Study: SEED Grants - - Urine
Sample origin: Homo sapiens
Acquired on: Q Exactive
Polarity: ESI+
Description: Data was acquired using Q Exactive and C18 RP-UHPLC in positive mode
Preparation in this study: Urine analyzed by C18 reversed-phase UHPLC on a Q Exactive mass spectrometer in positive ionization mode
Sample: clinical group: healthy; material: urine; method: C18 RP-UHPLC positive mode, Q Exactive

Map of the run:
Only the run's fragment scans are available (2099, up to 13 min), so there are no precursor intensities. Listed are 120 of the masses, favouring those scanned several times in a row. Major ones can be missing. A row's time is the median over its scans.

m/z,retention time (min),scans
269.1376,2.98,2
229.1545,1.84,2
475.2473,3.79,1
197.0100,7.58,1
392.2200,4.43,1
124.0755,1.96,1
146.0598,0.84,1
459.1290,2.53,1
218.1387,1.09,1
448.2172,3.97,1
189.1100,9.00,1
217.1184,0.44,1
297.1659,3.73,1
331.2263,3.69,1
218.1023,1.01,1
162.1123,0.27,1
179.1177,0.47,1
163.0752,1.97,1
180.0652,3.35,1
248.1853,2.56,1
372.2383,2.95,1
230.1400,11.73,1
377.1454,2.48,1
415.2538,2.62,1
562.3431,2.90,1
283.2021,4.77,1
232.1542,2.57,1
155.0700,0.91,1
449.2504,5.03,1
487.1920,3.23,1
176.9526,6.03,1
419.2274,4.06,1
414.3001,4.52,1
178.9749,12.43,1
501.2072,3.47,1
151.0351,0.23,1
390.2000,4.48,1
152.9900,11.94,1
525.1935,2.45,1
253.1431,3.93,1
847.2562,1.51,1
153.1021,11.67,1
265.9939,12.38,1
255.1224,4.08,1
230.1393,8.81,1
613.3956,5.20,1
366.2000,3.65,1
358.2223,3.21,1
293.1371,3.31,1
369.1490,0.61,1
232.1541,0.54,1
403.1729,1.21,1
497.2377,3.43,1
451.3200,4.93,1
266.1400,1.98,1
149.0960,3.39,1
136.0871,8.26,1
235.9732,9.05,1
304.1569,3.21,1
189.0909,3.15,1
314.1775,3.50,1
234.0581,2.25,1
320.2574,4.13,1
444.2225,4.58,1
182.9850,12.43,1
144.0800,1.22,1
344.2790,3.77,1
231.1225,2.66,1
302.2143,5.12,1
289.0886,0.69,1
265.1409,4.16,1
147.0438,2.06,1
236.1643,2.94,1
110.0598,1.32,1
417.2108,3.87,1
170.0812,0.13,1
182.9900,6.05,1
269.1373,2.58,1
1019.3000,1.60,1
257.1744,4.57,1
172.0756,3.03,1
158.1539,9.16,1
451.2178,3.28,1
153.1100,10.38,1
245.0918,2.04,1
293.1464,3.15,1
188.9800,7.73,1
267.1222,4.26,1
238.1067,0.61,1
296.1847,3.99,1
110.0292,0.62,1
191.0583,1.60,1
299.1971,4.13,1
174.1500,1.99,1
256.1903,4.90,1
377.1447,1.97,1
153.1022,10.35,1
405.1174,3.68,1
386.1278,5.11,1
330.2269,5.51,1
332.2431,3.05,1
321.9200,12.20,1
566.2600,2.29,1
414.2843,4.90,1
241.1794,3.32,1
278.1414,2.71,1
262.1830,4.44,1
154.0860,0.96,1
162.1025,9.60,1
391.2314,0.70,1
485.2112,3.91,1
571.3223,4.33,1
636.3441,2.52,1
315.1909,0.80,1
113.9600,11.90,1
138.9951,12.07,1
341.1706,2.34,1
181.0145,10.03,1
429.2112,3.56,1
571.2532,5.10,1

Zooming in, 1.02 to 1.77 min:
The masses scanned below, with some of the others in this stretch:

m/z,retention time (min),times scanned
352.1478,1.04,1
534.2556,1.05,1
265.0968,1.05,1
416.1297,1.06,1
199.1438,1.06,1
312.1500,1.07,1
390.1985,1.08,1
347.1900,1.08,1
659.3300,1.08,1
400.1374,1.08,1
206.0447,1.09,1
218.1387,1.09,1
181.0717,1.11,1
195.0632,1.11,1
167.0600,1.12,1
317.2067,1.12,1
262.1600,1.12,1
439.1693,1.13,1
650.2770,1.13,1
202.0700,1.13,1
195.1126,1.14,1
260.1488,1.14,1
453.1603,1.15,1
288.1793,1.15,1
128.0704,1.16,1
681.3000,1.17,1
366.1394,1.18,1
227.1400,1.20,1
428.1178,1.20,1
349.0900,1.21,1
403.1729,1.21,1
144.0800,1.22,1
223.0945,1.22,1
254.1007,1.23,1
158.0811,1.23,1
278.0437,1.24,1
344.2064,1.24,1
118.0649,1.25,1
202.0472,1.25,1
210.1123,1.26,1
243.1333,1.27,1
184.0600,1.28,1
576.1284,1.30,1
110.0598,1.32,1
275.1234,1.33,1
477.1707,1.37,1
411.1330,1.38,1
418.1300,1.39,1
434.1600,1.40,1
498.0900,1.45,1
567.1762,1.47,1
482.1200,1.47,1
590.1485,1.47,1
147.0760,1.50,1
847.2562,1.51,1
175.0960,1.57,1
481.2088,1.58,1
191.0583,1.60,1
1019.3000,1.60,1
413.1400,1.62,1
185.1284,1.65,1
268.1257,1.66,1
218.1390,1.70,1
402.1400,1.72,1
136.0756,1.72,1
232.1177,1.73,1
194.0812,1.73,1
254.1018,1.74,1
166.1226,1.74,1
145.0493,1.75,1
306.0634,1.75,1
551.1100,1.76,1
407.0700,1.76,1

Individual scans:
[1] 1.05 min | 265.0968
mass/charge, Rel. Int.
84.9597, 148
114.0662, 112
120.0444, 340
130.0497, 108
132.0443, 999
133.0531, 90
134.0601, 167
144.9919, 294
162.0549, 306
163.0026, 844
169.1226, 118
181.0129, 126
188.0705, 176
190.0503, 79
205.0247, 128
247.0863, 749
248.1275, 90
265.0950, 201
C16H13N2O2+; most likely C16H12N2O2 as [M+H]+. No structure assigned.
Candidates for C16H12N2O2 [M+H]+, with the chance of each:
  2-(3-oxo-1,2-dihydroindol-2-yl)-1,2-dihydroindol-3-one, O=C1c2ccccc2NC1C1Nc2ccccc2C1=O 29%
  3-(2-oxo-1,3-dihydroindol-3-yl)-1,3-dihydroindol-2-one, O=C1Nc2ccccc2C1C1C(=O)Nc2ccccc21 5%
  1-(3-oxo-1,2-dihydroindol-2-yl)-2H-indol-3-one, O=C1CN(C2Nc3ccccc3C2=O)c2ccccc21 4%
  not listed 62%
Assigned peaks:
  120.0444 C7H6NO+
  132.0443 C8H6NO+
  134.0601 C8H8NO+
  162.0549 C9H8NO2+
  188.0705 C11H10NO2+ (loss of C5H3N)
  247.0863 C16H11N2O+ (loss of H2O)
  265.0950 precursor

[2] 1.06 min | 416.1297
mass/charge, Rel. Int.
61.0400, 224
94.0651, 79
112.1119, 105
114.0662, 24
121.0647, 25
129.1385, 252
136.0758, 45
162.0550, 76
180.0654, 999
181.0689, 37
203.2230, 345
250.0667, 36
Fragments with one fitting formula: 129.1385 C7H17N2+, 112.1119 C7H14N+, 94.0651 C6H8N+.

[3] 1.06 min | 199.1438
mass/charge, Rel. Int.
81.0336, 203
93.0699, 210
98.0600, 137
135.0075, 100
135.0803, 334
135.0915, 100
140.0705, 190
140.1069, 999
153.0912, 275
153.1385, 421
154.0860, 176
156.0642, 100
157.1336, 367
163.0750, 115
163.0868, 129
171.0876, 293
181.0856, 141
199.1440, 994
C10H19N2O2+; most likely C10H18N2O2 as [M+H]+. No structure assigned.
Assigned peaks:
  81.0336 C5H5O+
  93.0699 C7H9+
  98.0600 C5H8NO+
  135.0803 C9H11O+
  135.0915 C8H11N2+
  140.0705 C7H10NO2+ (loss of C3H9N)
  140.1069 C8H14NO+ (loss of C2H5NO)
  153.0912 C9H13O2+ (loss of CH6N2)
  153.1385 C9H17N2+ (loss of CH2O2)
  154.0860 C8H12NO2+ (loss of C2H7N)
  157.1336 C8H17N2O+ (loss of C2H2O)
  199.1440 precursor

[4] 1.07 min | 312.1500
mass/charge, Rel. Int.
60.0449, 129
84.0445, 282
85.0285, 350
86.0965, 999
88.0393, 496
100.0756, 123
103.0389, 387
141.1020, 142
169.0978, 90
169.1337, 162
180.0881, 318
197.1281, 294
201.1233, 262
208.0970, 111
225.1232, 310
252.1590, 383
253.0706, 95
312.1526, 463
Fragments with one fitting formula: 169.1337 C9H17N2O+, 103.0389 C4H7O3+, 100.0756 C5H10NO+, 88.0393 C3H6NO2+, 86.0965 C5H12N+, 85.0285 C4H5O2+, 84.0445 C4H6NO+, 60.0449 C2H6NO+. Possible markers: 86.0965 (leucine or isoleucine immonium), 84.0445 (glutamate or glutamine fragment).

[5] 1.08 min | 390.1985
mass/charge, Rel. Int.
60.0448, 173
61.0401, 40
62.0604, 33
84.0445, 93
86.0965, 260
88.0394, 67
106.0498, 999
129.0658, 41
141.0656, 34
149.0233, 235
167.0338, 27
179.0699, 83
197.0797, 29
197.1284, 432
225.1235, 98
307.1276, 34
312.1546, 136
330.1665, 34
Fragments with one fitting formula: 106.0498 C3H8NO3+, 88.0394 C3H6NO2+, 86.0965 C5H12N+, 84.0445 C4H6NO+, 60.0448 C2H6NO+. Possible markers: 86.0965 (leucine or isoleucine immonium).

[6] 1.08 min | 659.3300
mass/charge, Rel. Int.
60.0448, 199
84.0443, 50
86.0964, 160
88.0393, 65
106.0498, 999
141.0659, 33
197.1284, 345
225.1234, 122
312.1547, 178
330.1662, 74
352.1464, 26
Fragments with one fitting formula: 106.0498 C3H8NO3+, 88.0393 C3H6NO2+, 86.0964 C5H12N+, 60.0448 C2H6NO+. Possible markers: 86.0964 (leucine or isoleucine immonium).

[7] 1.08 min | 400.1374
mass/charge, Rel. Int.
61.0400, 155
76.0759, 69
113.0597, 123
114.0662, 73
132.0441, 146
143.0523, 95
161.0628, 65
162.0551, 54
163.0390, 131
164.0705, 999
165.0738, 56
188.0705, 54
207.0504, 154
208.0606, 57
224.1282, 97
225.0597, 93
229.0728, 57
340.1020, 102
Ranked ion formulas (unconfirmed): C13H26N3O9S+ 0.56. If C13H26N3O9S+: fragment formulas: 225.0597 C7H13O8+, 224.1282 C12H18NO3+, 208.0606 C10H10NO4+, 207.0504 C7H11O7+, 188.0705 C11H10NO2+, 164.0705 C9H10NO2+, 163.0390 C9H7O3+, 162.0551 C9H8NO2+, 161.0628 C7H13O2S+, 143.0523 C7H11OS+, 132.0441 C8H6NO+, 114.0662 C4H8N3O+, 113.0597 C6H9O2+, 76.0759 C3H10NO+.

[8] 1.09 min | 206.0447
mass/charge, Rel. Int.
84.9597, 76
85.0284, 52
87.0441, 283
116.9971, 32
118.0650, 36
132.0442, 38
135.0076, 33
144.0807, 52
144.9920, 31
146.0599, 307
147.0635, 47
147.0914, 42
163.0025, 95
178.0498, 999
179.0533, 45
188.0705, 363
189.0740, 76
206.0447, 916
[M+H]+ of C10H7NO4, probably xanthurenic acid, O=C(O)c1cc(O)c2cccc(O)c2n1. Likely class: Quinolines and derivatives.
Candidates for C10H7NO4 [M+H]+, with the chance of each:
  xanthurenic acid, O=C(O)c1cc(O)c2cccc(O)c2n1 73%
  not listed 27%
Assigned peaks:
  85.0284 C4H5O2+
  178.0498 C9H8NO3+ (loss of CO)
  206.0447 precursor

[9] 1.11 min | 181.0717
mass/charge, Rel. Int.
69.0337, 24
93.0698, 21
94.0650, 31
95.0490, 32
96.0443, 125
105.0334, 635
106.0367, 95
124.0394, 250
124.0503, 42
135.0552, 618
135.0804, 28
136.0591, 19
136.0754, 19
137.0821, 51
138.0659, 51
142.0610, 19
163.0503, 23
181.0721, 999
Ion formula C7H9N4O2+; adduct and structure open.

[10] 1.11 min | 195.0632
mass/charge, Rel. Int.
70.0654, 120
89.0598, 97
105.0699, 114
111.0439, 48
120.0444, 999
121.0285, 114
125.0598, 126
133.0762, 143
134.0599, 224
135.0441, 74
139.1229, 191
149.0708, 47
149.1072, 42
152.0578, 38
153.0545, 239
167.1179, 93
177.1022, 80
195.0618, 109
Fragments with one fitting formula: 153.0545 C8H9O3+, 125.0598 C7H9O2+, 89.0598 C4H9O2+.

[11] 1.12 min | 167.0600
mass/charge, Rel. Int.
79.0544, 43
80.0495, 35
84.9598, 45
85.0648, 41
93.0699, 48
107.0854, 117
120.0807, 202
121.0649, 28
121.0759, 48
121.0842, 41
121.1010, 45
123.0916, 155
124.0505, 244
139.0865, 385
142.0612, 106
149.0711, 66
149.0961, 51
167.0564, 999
Fragments with one fitting formula: 85.0648 C5H9O+.

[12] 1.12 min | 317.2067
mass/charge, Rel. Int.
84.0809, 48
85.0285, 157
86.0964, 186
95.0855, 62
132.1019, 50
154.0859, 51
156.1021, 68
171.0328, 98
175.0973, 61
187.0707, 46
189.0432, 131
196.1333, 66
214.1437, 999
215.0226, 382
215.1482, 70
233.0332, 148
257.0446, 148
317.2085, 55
C15H29N2O5+; most likely C15H28N2O5 as [M+H]+. No structure assigned. Likely class: Carboxylic acids and derivatives.
Candidates for C15H28N2O5 [M+H]+, with the chance of each:
  C[N+](C)(CCCNC(=O)CCCCCCC(=O)O)CC(=O)[O-] (in silico) 15%
  not listed 85%
Assigned peaks:
  84.0809 C5H10N+
  85.0285 C4H5O2+
  86.0964 C5H12N+
  95.0855 C7H11+
  132.1019 C6H14NO2+
  154.0859 C8H12NO2+
  156.1021 C8H14NO2+
  175.0973 C8H15O4+
  187.0707 C7H11N2O4+
  196.1333 C11H18NO2+
  214.1437 C11H20NO3+
  317.2085 precursor

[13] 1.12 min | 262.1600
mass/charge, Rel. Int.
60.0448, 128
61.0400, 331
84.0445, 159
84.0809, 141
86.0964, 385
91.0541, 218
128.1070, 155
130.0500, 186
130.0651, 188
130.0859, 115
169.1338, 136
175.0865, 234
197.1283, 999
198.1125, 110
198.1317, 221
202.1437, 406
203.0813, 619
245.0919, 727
Fragments with one fitting formula: 169.1338 C9H17N2O+, 130.0651 C9H8N+, 128.1070 C7H14NO+, 91.0541 C7H7+, 86.0964 C5H12N+, 84.0809 C5H10N+, 84.0445 C4H6NO+, 60.0448 C2H6NO+. Possible markers: 130.0651 (indole methylene), 91.0541 (benzyl or tropylium), 86.0964 (leucine or isoleucine immonium).

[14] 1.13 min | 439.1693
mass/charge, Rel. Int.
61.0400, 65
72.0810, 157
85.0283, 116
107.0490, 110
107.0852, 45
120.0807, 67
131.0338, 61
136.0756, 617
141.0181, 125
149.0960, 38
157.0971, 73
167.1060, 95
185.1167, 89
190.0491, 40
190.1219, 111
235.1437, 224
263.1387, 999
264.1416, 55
Losses from the precursor: C6H8O6 to 263.1387. Fragments with one fitting formula: 157.0971 C7H13N2O2+, 136.0756 C8H10NO+, 120.0807 C8H10N+, 107.0490 C7H7O+, 85.0283 C4H5O2+, 72.0810 C4H10N+. Possible markers: 136.0756 (tyrosine immonium). Ranked ion formulas (unconfirmed): C24H27N2O4S+ 0.11.

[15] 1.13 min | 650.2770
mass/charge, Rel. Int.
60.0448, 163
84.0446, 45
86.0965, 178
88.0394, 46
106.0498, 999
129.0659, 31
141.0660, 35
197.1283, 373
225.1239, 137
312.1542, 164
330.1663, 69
Fragments with one fitting formula: 106.0498 C3H8NO3+, 86.0965 C5H12N+, 60.0448 C2H6NO+. Possible markers: 86.0965 (leucine or isoleucine immonium).

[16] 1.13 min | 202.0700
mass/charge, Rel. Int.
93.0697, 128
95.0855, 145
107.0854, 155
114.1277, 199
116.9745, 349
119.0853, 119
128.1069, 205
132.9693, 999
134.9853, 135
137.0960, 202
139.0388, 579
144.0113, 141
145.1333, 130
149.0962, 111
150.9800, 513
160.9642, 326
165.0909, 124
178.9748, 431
Fragments with one fitting formula: 139.0388 C7H7O3+.

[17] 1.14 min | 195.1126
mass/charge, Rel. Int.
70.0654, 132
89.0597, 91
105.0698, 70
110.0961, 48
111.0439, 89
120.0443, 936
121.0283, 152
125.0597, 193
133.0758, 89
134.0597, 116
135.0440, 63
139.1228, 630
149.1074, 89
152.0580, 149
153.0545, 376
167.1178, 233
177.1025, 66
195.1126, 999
C10H15N2O2+; most likely C10H14N2O2 as [M+H]+. No structure assigned.
Candidates for C10H14N2O2 [M+H]+, with the chance of each:
  O=C1C2CCCN2C(=O)C2CCCN12 11%
  not listed 89%
Assigned peaks:
  70.0654 C4H8N+
  105.0698 C8H9+ (loss of C2H6N2O2)
  110.0961 C7H12N+ (loss of C3H3NO2)
  111.0439 C6H7O2+ (loss of C4H8N2)
  120.0443 C7H6NO+ (loss of C3H9NO)
  121.0283 C7H5O2+ (loss of C3H10N2)
  125.0597 C7H9O2+ (loss of C3H6N2)
  133.0758 C8H9N2+ (loss of C2H6O2)
  134.0597 C8H8NO+ (loss of C2H7NO)
  135.0440 C8H7O2+ (loss of C2H8N2)
  139.1228 C8H15N2+ (loss of C2O2)
  149.1074 C9H13N2+ (loss of CH2O2)
  152.0580 C7H8N2O2+•
  167.1178 C9H15N2O+ (loss of CO)
  177.1025 C10H13N2O+ (loss of H2O)
  195.1126 precursor

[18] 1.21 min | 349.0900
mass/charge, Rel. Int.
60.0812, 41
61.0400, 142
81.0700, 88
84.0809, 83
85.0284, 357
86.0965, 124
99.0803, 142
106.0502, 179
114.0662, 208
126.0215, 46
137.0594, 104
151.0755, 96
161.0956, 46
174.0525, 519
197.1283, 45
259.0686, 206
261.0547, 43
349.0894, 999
Fragments with one fitting formula: 114.0662 C4H8N3O+, 106.0502 C3H8NO3+, 99.0803 C6H11O+, 86.0965 C5H12N+, 85.0284 C4H5O2+, 84.0809 C5H10N+, 81.0700 C6H9+, 60.0812 C3H10N+. Possible markers: 86.0965 (leucine or isoleucine immonium), 85.0284 (the acylcarnitine marker), 84.0809 (lysine or pipecolate immonium). Ranked ion formulas (unconfirmed): C11H18N4O7P+ 0.47.

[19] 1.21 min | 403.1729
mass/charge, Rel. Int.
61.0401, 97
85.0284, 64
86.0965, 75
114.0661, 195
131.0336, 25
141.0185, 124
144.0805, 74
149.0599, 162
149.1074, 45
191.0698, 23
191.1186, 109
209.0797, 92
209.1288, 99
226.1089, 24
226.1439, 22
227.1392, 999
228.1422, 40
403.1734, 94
Tentative composition C17H27N2O9+.
Assigned peaks:
  85.0284 C4H5O2+
  86.0965 C5H12N+
  141.0185 C6H5O4+
  144.0805 C10H10N+
  149.0599 C9H9O2+
  149.1074 C9H13N2+
  191.1186 C11H15N2O+
  209.1288 C11H17N2O2+
  227.1392 C11H19N2O3+
  403.1734 precursor

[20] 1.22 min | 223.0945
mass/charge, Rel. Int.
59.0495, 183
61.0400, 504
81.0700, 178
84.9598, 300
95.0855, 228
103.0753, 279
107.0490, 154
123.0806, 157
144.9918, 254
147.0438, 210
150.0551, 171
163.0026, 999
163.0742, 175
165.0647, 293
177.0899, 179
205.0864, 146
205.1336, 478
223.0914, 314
Losses from the precursor: CH2O2 to 177.0899, C2H4O2 to 163.0742. Fragments with one fitting formula: 123.0806 C8H11O+, 107.0490 C7H7O+, 103.0753 C5H11O2+, 95.0855 C7H11+, 81.0700 C6H9+, 59.0495 C3H7O+.

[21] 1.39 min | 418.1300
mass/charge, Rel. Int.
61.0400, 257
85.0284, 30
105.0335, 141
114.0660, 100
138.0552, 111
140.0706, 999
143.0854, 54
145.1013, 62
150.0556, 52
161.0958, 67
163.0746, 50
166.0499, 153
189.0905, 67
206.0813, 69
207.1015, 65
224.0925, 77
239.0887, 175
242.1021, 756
Fragments with one fitting formula: 145.1013 C11H13+, 143.0854 C11H11+, 140.0706 C7H10NO2+, 138.0552 C7H8NO2+, 114.0660 C4H8N3O+.

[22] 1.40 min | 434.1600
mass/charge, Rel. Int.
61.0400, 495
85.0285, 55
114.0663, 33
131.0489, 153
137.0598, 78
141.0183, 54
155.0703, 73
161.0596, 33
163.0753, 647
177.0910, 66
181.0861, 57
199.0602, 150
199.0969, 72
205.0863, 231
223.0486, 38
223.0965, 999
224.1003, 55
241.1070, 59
Fragments with one fitting formula: 155.0703 C8H11O3+, 85.0285 C4H5O2+.

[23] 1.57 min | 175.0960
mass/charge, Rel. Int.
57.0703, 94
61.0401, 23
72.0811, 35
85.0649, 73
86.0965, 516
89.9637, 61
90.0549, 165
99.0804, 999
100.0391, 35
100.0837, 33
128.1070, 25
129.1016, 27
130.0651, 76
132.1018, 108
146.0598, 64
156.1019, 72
Fragments with one fitting formula: 130.0651 C9H8N+, 99.0804 C6H11O+, 85.0649 C5H9O+, 57.0703 C4H9+.

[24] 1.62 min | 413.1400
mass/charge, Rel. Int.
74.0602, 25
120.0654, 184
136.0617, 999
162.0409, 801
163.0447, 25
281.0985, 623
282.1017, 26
[M+H]+ of N6-Threonylcarbamoyladenosine (C15H20N6O8); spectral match. C1(O)C(CO)OC(n2cnc3c(NC(=O)NC(C(=O)O)C(C)O)ncnc32)C1O. (Nucleosides, nucleotides, and analogues / Purine nucleosides).
Assigned peaks:
  74.0602 C3H8NO+
  120.0654 C4H10NO3+ from *NC(C(=O)O)C(C)O
  136.0617 C5H6N5+ protonated adenine
  162.0409 C6H4N5O+
  281.0985 C10H13N6O4+ from *n1cnc2c(NC(=O)NC(C(=O)O)C(C)O)ncnc21

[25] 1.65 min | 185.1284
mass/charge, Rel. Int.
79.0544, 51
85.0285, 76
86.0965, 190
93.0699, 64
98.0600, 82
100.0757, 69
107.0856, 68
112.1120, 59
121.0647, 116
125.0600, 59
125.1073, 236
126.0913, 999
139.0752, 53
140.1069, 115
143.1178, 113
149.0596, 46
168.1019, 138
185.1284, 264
Ion formula C9H17N2O2+; adduct and structure open.
Assigned peaks:
  79.0544 C6H7+
  85.0285 C4H5O2+
  86.0965 C5H12N+ (loss of C4H5NO2)
  93.0699 C7H9+ (loss of C2H8N2O2)
  98.0600 C5H8NO+ (loss of C4H9NO)
  100.0757 C5H10NO+ (loss of C4H7NO)
  107.0856 C8H11+ (loss of CH6N2O2)
  112.1120 C7H14N+ (loss of C2H3NO2)
  121.0647 C8H9O+
  125.0600 C7H9O2+ (loss of C2H8N2)
  125.1073 C7H13N2+ (loss of C2H4O2)
  126.0913 C7H12NO+ (loss of C2H5NO)
  139.0752 C8H11O2+ (loss of CH6N2)
  140.1069 C8H14NO+ (loss of CH3NO)
  143.1178 C7H15N2O+ (loss of C2H2O)
  168.1019 C9H14NO2+ (loss of NH3)
  185.1284 precursor

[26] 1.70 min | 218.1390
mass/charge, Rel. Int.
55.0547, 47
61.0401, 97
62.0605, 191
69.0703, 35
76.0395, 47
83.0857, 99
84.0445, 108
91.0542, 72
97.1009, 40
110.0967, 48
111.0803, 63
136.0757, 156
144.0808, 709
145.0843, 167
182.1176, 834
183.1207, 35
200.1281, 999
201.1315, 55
Ion formula C10H20NO4+; adduct and structure open.
Assigned peaks:
  55.0547 C4H7+
  62.0605 C2H8NO+
  76.0395 C2H6NO2+
  83.0857 C6H11+
  84.0445 C4H6NO+
  91.0542 C7H7+
  110.0967 C7H12N+
  111.0803 C7H11O+
  136.0757 C8H10NO+
  182.1176 C10H16NO2+ (loss of 2 H2O)
  200.1281 C10H18NO3+ (loss of H2O)

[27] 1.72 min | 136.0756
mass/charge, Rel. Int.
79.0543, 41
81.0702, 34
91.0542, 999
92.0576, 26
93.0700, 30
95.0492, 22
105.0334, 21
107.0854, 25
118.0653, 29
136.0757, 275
Ion formula C8H10NO+; adduct and structure open.
Assigned peaks:
  79.0543 C6H7+ (loss of C2H3NO)
  91.0542 C7H7+ (loss of CH3NO)
  136.0757 precursor

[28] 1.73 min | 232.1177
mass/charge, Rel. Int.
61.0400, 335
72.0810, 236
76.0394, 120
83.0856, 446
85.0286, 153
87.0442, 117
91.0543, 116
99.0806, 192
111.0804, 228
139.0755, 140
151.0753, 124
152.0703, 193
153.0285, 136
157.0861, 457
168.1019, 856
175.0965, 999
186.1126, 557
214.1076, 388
Ion formula C10H18NO5+; adduct and structure open. Likely class: Carboxylic acids and derivatives.
Assigned peaks:
  72.0810 C4H10N+
  76.0394 C2H6NO2+
  83.0856 C6H11+
  85.0286 C4H5O2+
  87.0442 C4H7O2+
  91.0543 C7H7+
  99.0806 C6H11O+
  111.0804 C7H11O+
  139.0755 C8H11O2+ (loss of C2H7NO3)
  151.0753 C9H11O2+
  152.0703 C8H10NO2+
  157.0861 C8H13O3+ (loss of C2H5NO2)
  168.1019 C9H14NO2+ (loss of CH2O2 + H2O)
  175.0965 C8H15O4+ (loss of C2H3NO)
  186.1126 C9H16NO3+ (loss of CH2O2)
  214.1076 C10H16NO4+ (loss of H2O)

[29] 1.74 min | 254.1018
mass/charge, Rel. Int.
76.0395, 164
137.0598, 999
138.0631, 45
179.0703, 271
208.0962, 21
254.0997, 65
C12H16NO5+; most likely C12H15NO5 as [M+H]+. No structure assigned. Likely class: Carboxylic acids and derivatives.
Candidates for C12H15NO5 [M+H]+, with the chance of each:
  2-[3-(4-hydroxy-3-methoxyphenyl)propanoylamino]acetic acid, COc1cc(CCC(=O)NCC(=O)O)ccc1O (in silico) 15%
  not listed 85%
Assigned peaks:
  76.0395 C2H6NO2+
  137.0598 C8H9O2+
  179.0703 C10H11O3+ (loss of C2H5NO2)
  254.0997 precursor

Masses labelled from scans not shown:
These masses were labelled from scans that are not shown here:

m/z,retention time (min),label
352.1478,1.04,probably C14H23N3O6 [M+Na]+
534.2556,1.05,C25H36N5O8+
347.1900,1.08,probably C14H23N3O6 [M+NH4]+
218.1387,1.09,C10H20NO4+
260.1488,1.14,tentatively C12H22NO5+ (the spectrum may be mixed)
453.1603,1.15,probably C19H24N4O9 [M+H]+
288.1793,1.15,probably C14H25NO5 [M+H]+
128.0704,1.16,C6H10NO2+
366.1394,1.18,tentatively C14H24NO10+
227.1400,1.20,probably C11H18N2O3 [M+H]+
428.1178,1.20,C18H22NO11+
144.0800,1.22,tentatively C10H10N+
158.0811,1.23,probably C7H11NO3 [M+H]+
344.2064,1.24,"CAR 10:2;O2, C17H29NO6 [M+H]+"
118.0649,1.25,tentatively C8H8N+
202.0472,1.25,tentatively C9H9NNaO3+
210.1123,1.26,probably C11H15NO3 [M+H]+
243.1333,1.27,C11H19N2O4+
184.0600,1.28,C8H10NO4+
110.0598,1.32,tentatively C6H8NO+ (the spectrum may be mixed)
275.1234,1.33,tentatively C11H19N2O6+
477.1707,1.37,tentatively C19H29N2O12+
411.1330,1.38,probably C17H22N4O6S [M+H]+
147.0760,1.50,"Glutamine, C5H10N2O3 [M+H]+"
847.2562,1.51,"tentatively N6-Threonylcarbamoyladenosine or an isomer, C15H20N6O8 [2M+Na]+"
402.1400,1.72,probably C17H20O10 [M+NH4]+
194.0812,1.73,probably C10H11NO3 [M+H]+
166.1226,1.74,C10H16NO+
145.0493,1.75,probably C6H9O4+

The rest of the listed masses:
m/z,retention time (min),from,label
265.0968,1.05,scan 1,probably C16H12N2O2 [M+H]+
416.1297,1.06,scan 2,no label
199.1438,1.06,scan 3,probably C10H18N2O2 [M+H]+
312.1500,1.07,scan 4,no label
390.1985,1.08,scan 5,no label
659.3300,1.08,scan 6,no label
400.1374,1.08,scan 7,no label
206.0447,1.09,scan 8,"likely xanthurenic acid, C10H7NO4 [M+H]+"
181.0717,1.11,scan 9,probably C7H9N4O2+
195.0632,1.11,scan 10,no label
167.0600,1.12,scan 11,no label
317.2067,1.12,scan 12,probably C15H28N2O5 [M+H]+
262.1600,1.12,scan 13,no label
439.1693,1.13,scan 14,no label
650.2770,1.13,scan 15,no label
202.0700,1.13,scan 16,no label
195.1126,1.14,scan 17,probably C10H14N2O2 [M+H]+
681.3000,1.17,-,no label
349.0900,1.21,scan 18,no label
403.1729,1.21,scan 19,tentatively C17H27N2O9+
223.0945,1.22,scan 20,no label
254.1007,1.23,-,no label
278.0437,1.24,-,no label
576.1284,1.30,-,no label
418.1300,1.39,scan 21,no label
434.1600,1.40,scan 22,no label
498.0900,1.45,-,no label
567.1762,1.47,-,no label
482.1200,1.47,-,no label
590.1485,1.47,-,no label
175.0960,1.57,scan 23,no label
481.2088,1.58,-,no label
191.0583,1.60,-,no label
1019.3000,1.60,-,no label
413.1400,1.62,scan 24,"putatively N6-Threonylcarbamoyladenosine, C15H20N6O8 [M+H]+"
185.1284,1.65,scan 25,C9H17N2O2+
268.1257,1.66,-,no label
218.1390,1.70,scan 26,C10H20NO4+
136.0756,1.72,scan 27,C8H10NO+
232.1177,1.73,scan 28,C10H18NO5+
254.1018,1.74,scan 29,probably C12H15NO5 [M+H]+
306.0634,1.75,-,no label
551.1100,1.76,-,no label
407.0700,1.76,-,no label